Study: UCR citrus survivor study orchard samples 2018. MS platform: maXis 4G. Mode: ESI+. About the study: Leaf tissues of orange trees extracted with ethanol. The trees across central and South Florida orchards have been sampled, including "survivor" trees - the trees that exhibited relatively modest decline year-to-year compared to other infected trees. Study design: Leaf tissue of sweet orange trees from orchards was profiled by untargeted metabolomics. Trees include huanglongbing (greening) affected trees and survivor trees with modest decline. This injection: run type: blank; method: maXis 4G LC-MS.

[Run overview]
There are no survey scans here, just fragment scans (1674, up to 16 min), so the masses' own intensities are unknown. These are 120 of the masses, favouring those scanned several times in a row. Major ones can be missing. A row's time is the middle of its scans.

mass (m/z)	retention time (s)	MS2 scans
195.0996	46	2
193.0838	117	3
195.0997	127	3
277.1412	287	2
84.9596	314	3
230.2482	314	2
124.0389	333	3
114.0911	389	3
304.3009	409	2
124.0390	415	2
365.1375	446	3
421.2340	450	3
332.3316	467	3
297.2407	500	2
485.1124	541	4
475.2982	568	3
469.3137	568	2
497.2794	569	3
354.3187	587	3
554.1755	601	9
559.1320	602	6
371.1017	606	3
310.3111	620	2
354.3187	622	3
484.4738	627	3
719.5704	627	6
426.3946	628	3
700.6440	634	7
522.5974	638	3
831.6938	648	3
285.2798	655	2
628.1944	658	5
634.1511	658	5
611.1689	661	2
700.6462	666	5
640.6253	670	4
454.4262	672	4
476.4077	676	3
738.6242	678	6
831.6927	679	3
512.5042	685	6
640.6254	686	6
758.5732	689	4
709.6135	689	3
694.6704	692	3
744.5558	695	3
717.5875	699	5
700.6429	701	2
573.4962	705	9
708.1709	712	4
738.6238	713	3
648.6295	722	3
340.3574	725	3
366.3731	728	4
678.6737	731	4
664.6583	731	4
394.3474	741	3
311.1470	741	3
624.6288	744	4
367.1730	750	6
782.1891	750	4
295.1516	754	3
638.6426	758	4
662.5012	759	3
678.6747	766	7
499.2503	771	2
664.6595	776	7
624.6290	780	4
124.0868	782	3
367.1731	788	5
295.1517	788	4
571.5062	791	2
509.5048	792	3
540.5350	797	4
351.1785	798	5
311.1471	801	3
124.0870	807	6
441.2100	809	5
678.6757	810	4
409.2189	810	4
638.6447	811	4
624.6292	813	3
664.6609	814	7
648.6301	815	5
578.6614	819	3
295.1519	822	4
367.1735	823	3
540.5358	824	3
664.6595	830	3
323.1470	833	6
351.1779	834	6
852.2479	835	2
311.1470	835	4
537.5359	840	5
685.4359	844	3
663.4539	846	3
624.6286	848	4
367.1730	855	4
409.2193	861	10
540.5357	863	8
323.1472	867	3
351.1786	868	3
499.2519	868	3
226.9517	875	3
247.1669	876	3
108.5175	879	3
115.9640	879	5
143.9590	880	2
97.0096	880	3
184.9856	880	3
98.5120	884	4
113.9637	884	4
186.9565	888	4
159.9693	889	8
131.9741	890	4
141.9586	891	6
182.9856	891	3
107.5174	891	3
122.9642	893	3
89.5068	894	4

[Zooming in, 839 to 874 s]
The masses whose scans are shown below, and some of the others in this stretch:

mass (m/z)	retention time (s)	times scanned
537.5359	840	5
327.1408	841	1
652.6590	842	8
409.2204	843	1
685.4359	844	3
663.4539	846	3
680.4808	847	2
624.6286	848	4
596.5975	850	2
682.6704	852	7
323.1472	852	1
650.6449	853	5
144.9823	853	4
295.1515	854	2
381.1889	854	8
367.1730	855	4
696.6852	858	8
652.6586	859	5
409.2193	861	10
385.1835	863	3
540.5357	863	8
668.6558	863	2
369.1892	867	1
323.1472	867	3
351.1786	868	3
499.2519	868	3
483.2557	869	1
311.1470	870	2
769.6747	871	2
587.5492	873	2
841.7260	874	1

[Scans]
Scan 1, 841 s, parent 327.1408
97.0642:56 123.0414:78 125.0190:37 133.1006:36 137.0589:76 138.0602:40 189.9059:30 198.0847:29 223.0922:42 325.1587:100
Tentative composition C14H24NaO7+. This spectrum alone may not be enough to confirm it.

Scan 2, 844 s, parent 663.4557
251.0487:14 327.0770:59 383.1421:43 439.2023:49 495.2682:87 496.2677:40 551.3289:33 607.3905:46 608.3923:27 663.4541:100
Formula C42H63O4P, ion [M+H]+. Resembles Tris(2,4-di-tert-butylphenyl)phosphate (CC(C)(C)c1ccc(OP(=O)(Oc2ccc(C(C)(C)C)cc2C(C)(C)C)Oc2ccc(C(C)(C)C)cc2C(C)(C)C)c(C(C)(C)C)c1) but not peak for peak; possibly an isomer.
Peaks: m/z 327.0770 C18H16O4P+ | m/z 383.1421 C22H24O4P+ | m/z 439.2023 C26H32O4P+ | m/z 495.2682 C30H40O4P+ | m/z 551.3289 C34H48O4P+ | m/z 607.3905 C38H56O4P+ (loss of C4H8) | m/z 663.4541 C42H64O4P+ precursor

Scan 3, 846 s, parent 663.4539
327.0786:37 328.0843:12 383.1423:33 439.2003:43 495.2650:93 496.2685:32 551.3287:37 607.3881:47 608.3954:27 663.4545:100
C42H63O4P, seen as [M+H]+. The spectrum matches Tris(2,4-di-tert-butylphenyl)phosphate, CC(C)(C)c1ccc(OP(=O)(Oc2ccc(C(C)(C)C)cc2C(C)(C)C)Oc2ccc(C(C)(C)C)cc2C(C)(C)C)c(C(C)(C)C)c1 (MSI level 2).
Peaks: m/z 383.1423 C22H24O4P+ | m/z 495.2650 C30H40O4P+ | m/z 551.3287 C34H48O4P+ | m/z 607.3881 C38H56O4P+ (loss of C4H8) | m/z 608.3954 C38H57O4P+• | m/z 663.4545 C42H64O4P+ precursor

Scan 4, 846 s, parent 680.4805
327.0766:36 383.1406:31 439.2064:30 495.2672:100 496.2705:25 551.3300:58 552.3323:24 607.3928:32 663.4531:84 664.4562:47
Appears at about the same time as scan 3, and the two masses fit one molecule, C42H63O4P, as [M+H]+ there and [M+NH4]+ here. [M+NH4]+ of C42H63O4P, probably Tris(2,4-di-tert-butylphenyl)phosphate, CC(C)(C)c1ccc(OP(=O)(Oc2ccc(C(C)(C)C)cc2C(C)(C)C)Oc2ccc(C(C)(C)C)cc2C(C)(C)C)c(C(C)(C)C)c1. Confidence 0.83.
Ranked candidates for C42H63O4P [M+NH4]+: Tris(2,4-di-tert-butylphenyl)phosphate, CC(C)(C)c1ccc(OP(=O)(Oc2ccc(C(C)(C)C)cc2C(C)(C)C)Oc2ccc(C(C)(C)C)cc2C(C)(C)C)c(C(C)(C)C)c1 (0.83) | not listed (0.17)
Peaks: m/z 327.0766 C18H16O4P+ | m/z 383.1406 C22H24O4P+ | m/z 495.2672 C30H40O4P+ | m/z 551.3300 C34H48O4P+ | m/z 607.3928 C38H56O4P+ (loss of C4H11N) | m/z 663.4531 C42H64O4P+ (loss of NH3)

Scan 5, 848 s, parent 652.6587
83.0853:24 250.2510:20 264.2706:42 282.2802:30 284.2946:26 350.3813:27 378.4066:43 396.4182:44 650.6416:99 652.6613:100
Tentative composition C42H86NO3+.

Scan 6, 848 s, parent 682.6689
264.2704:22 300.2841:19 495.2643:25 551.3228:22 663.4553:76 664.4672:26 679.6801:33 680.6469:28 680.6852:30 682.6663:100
Tentative composition C43H88NO4+. A better scan would help confirm this. Much of the strong signal is not assigned to this ion.

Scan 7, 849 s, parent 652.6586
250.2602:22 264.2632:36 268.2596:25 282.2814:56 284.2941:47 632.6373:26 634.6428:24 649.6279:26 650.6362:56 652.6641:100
No confident match or formula.

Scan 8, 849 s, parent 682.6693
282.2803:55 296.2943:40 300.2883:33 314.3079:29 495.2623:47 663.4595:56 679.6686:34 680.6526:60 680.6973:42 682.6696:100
Tentative composition C43H88NO4+.

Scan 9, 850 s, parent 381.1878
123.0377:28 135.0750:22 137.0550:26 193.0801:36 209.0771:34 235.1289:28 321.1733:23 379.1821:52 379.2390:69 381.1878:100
Precursor loses C6H10O4 to 235.1289.

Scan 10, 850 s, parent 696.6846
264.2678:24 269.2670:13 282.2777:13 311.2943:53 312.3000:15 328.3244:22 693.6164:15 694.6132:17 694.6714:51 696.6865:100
Tentative composition C44H90NO4+. A better scan would help confirm this.

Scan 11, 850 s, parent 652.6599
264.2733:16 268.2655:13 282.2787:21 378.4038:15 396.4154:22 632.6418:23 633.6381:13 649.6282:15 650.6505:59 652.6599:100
Tentative composition C42H86NO3+.

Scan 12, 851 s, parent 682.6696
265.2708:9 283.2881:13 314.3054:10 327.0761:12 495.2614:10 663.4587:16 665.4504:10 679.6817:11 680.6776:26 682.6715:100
Tentative composition C43H88NO4+. A better scan would help confirm this.

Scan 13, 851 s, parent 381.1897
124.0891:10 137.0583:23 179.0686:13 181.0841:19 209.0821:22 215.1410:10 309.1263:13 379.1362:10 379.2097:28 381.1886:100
Tentative composition C20H29O7+. A better scan would help confirm this.

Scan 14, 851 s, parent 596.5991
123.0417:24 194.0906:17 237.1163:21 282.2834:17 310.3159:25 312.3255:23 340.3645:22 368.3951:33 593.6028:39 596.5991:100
Unassigned.

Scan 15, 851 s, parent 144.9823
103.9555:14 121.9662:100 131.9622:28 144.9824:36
Tentative composition C5H2N2NaS+. This spectrum alone may not be enough to confirm it. Much of the strong signal is not assigned to this ion.

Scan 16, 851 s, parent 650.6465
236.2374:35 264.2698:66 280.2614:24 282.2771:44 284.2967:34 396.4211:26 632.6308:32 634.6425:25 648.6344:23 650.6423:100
Lipid: Cer 42:1;O2 (C42H83NO3, [M+H]+).
Peaks: m/z 236.2374 C16H30N+ | m/z 264.2698 C18H34N+ | m/z 396.4211 C26H54NO+ | m/z 632.6308 C42H82NO2+ (loss of H2O) | m/z 650.6423 C42H84NO3+ precursor

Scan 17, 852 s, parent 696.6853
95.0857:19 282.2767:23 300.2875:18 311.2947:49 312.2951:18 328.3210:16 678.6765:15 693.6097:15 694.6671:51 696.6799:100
Precursor loses H2O to 678.6765. Low-mass fragments fit 95.0857 C7H11+.

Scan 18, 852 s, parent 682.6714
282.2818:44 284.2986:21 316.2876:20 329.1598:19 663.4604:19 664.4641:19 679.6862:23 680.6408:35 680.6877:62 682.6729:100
Tentative composition C43H88NO4+. Much of the strong signal is not assigned to this ion.

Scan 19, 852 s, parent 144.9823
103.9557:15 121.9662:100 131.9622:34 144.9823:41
Likely inorganic or metal-containing ion. A better scan would help confirm this. Confidence 0.69.

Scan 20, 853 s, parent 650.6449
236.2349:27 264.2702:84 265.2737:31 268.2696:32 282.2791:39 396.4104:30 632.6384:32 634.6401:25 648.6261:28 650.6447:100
Level 3: Cer 18:1;O2/24:0 | C42H83NO3 | [M+H]+.
Peaks: m/z 282.2791 C18H36NO+ | m/z 650.6447 C42H84NO3+ precursor

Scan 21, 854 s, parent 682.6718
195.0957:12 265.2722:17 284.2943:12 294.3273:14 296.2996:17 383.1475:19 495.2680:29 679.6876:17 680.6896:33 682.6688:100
Tentative composition C43H88NO4+. A better scan would help confirm this. Much of the strong signal is not assigned to this ion.

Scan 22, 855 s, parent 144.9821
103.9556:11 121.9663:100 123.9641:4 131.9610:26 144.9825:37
Likely inorganic or metal-containing ion. Confidence 0.80.

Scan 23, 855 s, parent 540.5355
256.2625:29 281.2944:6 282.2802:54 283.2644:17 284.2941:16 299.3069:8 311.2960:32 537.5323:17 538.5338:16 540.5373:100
Tentative composition C34H70NO3+. This spectrum alone may not be enough to confirm it. Confidence 0.69.
Peaks: m/z 256.2625 C16H34NO+ | m/z 282.2802 C18H36NO+ | m/z 283.2644 C18H35O2+ | m/z 284.2941 C18H38NO+ | m/z 311.2960 C20H39O2+ | m/z 540.5373 C34H70NO3+ precursor

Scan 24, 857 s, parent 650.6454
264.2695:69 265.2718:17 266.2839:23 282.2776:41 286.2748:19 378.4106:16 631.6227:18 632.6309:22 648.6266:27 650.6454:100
The fragments point to ceramide: Cer 18:1;O2/24:0, C42H83NO3, [M+H]+.
Peaks: m/z 264.2695 C18H34N+ | m/z 266.2839 C18H36N+ | m/z 282.2776 C18H36NO+ | m/z 286.2748 C17H36NO2+ | m/z 378.4106 C26H52N+ | m/z 632.6309 C42H82NO2+ (loss of H2O) | m/z 650.6454 C42H84NO3+ precursor

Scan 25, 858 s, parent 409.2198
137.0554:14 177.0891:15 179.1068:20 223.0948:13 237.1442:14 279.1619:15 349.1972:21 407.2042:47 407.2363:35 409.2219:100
Precursor loses C2H4O2 to 349.1972.

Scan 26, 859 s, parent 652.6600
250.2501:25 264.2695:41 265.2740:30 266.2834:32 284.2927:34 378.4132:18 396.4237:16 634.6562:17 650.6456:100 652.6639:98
Tentative composition C42H86NO3+.

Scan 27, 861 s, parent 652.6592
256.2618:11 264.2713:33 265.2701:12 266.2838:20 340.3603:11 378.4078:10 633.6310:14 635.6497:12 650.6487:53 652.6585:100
Tentative composition C42H86NO3+.

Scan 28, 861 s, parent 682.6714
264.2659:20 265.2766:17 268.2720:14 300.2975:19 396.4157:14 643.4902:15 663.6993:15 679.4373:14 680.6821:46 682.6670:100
Tentative composition C43H88NO4+. A better scan would help confirm this.

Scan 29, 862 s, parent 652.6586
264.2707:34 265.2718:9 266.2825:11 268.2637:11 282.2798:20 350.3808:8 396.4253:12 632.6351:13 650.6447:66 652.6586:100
Tentative composition C42H86NO3+. A better scan would help confirm this.

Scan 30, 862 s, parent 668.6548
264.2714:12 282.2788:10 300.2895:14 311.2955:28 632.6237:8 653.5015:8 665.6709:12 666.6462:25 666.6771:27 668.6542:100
Tentative composition C42H86NO4+. A better scan would help confirm this.

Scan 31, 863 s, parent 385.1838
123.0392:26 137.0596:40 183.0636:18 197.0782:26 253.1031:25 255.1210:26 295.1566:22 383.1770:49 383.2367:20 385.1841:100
Tentative composition C19H29O8+. A better scan would help confirm this.

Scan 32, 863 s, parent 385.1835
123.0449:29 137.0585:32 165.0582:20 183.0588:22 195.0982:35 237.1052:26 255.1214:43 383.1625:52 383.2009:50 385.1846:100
Tentative composition C19H29O8+. A better scan would help confirm this. Much of the strong signal is not assigned to this ion.

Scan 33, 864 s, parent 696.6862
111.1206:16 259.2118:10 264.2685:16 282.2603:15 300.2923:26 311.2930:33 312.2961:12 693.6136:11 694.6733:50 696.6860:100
Tentative composition C44H90NO4+.

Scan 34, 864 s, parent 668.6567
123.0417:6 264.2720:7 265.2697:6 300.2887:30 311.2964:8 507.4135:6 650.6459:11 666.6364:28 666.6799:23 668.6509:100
C42H86NO4+; most likely C42H85NO4 as [M+H]+. No structure assigned.

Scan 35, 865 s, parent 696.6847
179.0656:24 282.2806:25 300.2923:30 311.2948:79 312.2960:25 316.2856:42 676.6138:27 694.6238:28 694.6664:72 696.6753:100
Tentative formulas, best first: C44H90NO4+, score 0.18.

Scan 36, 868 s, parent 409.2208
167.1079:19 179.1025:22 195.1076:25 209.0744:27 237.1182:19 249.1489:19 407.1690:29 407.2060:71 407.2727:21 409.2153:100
Not annotated.

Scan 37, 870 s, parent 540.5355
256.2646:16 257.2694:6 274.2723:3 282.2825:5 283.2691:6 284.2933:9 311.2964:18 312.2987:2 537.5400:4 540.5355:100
Tentative composition C34H70NO3+. This spectrum alone may not be enough to confirm it.

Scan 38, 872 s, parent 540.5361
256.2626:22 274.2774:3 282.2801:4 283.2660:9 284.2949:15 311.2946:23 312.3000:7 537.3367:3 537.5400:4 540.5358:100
Tentative formulas, best first: C34H70NO3+, score 0.67. Top candidate: [M+H]+ of C34H69NO3. Under C34H70NO3+: fragments: 311.2946 C20H39O2+, 284.2949 C18H38NO+, 282.2801 C18H36NO+, 256.2626 C16H34NO+.

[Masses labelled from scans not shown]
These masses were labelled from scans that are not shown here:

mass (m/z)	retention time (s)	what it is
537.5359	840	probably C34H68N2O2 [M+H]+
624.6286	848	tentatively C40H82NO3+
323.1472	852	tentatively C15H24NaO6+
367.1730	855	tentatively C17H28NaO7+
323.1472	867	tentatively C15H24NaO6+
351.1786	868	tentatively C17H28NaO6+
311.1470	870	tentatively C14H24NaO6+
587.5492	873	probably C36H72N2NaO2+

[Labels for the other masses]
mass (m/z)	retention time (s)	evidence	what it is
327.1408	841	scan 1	tentatively C14H24NaO7+
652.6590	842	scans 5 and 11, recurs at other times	tentatively C42H86NO3+ (perhaps background, or a peak's tail)
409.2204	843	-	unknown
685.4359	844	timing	probably [M+Na]+ of the molecule that gives 663.4539 (putatively Tris(2,4-di-tert-butylphenyl)phosphate), usually a lab contaminant
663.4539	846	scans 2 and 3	putatively Tris(2,4-di-tert-butylphenyl)phosphate, C42H63O4P [M+H]+, usually a lab contaminant
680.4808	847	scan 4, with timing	probably [M+NH4]+ of the molecule that gives 663.4539 (putatively Tris(2,4-di-tert-butylphenyl)phosphate), usually a lab contaminant
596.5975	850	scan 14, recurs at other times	unknown (perhaps background, or a peak's tail)
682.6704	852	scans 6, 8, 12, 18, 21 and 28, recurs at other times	tentatively C43H88NO4+ (the spectrum may be mixed) (perhaps background, or a peak's tail)
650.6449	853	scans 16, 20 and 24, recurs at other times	Cer 42:1;O2, C42H83NO3 [M+H]+ (perhaps background, or a peak's tail)
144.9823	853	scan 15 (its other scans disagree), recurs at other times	tentatively C5H2N2NaS+ (the spectrum may be mixed) (perhaps background, or a peak's tail)
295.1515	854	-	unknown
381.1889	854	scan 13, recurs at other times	tentatively C20H29O7+ (perhaps background, or a peak's tail)
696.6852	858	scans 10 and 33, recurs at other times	tentatively C44H90NO4+ (perhaps background, or a peak's tail)
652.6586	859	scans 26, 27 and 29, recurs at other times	tentatively C42H86NO3+ (perhaps background, or a peak's tail)
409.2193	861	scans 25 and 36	unknown
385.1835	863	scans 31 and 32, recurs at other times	tentatively C19H29O8+ (perhaps background, or a peak's tail)
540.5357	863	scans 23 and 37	tentatively C34H70NO3+
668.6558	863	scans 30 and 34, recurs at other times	probably C42H85NO4 [M+H]+ (perhaps background, or a peak's tail)
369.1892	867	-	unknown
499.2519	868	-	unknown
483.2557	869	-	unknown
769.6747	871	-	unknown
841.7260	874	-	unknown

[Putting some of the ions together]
- At 846 s, 3 masses probably come from one molecule, putatively Tris(2,4-di-tert-butylphenyl)phosphate (C42H63O4P), usually a lab contaminant: 663.4539 [M+H]+, 685.4359 [M+Na]+ and 680.4808 [M+NH4]+.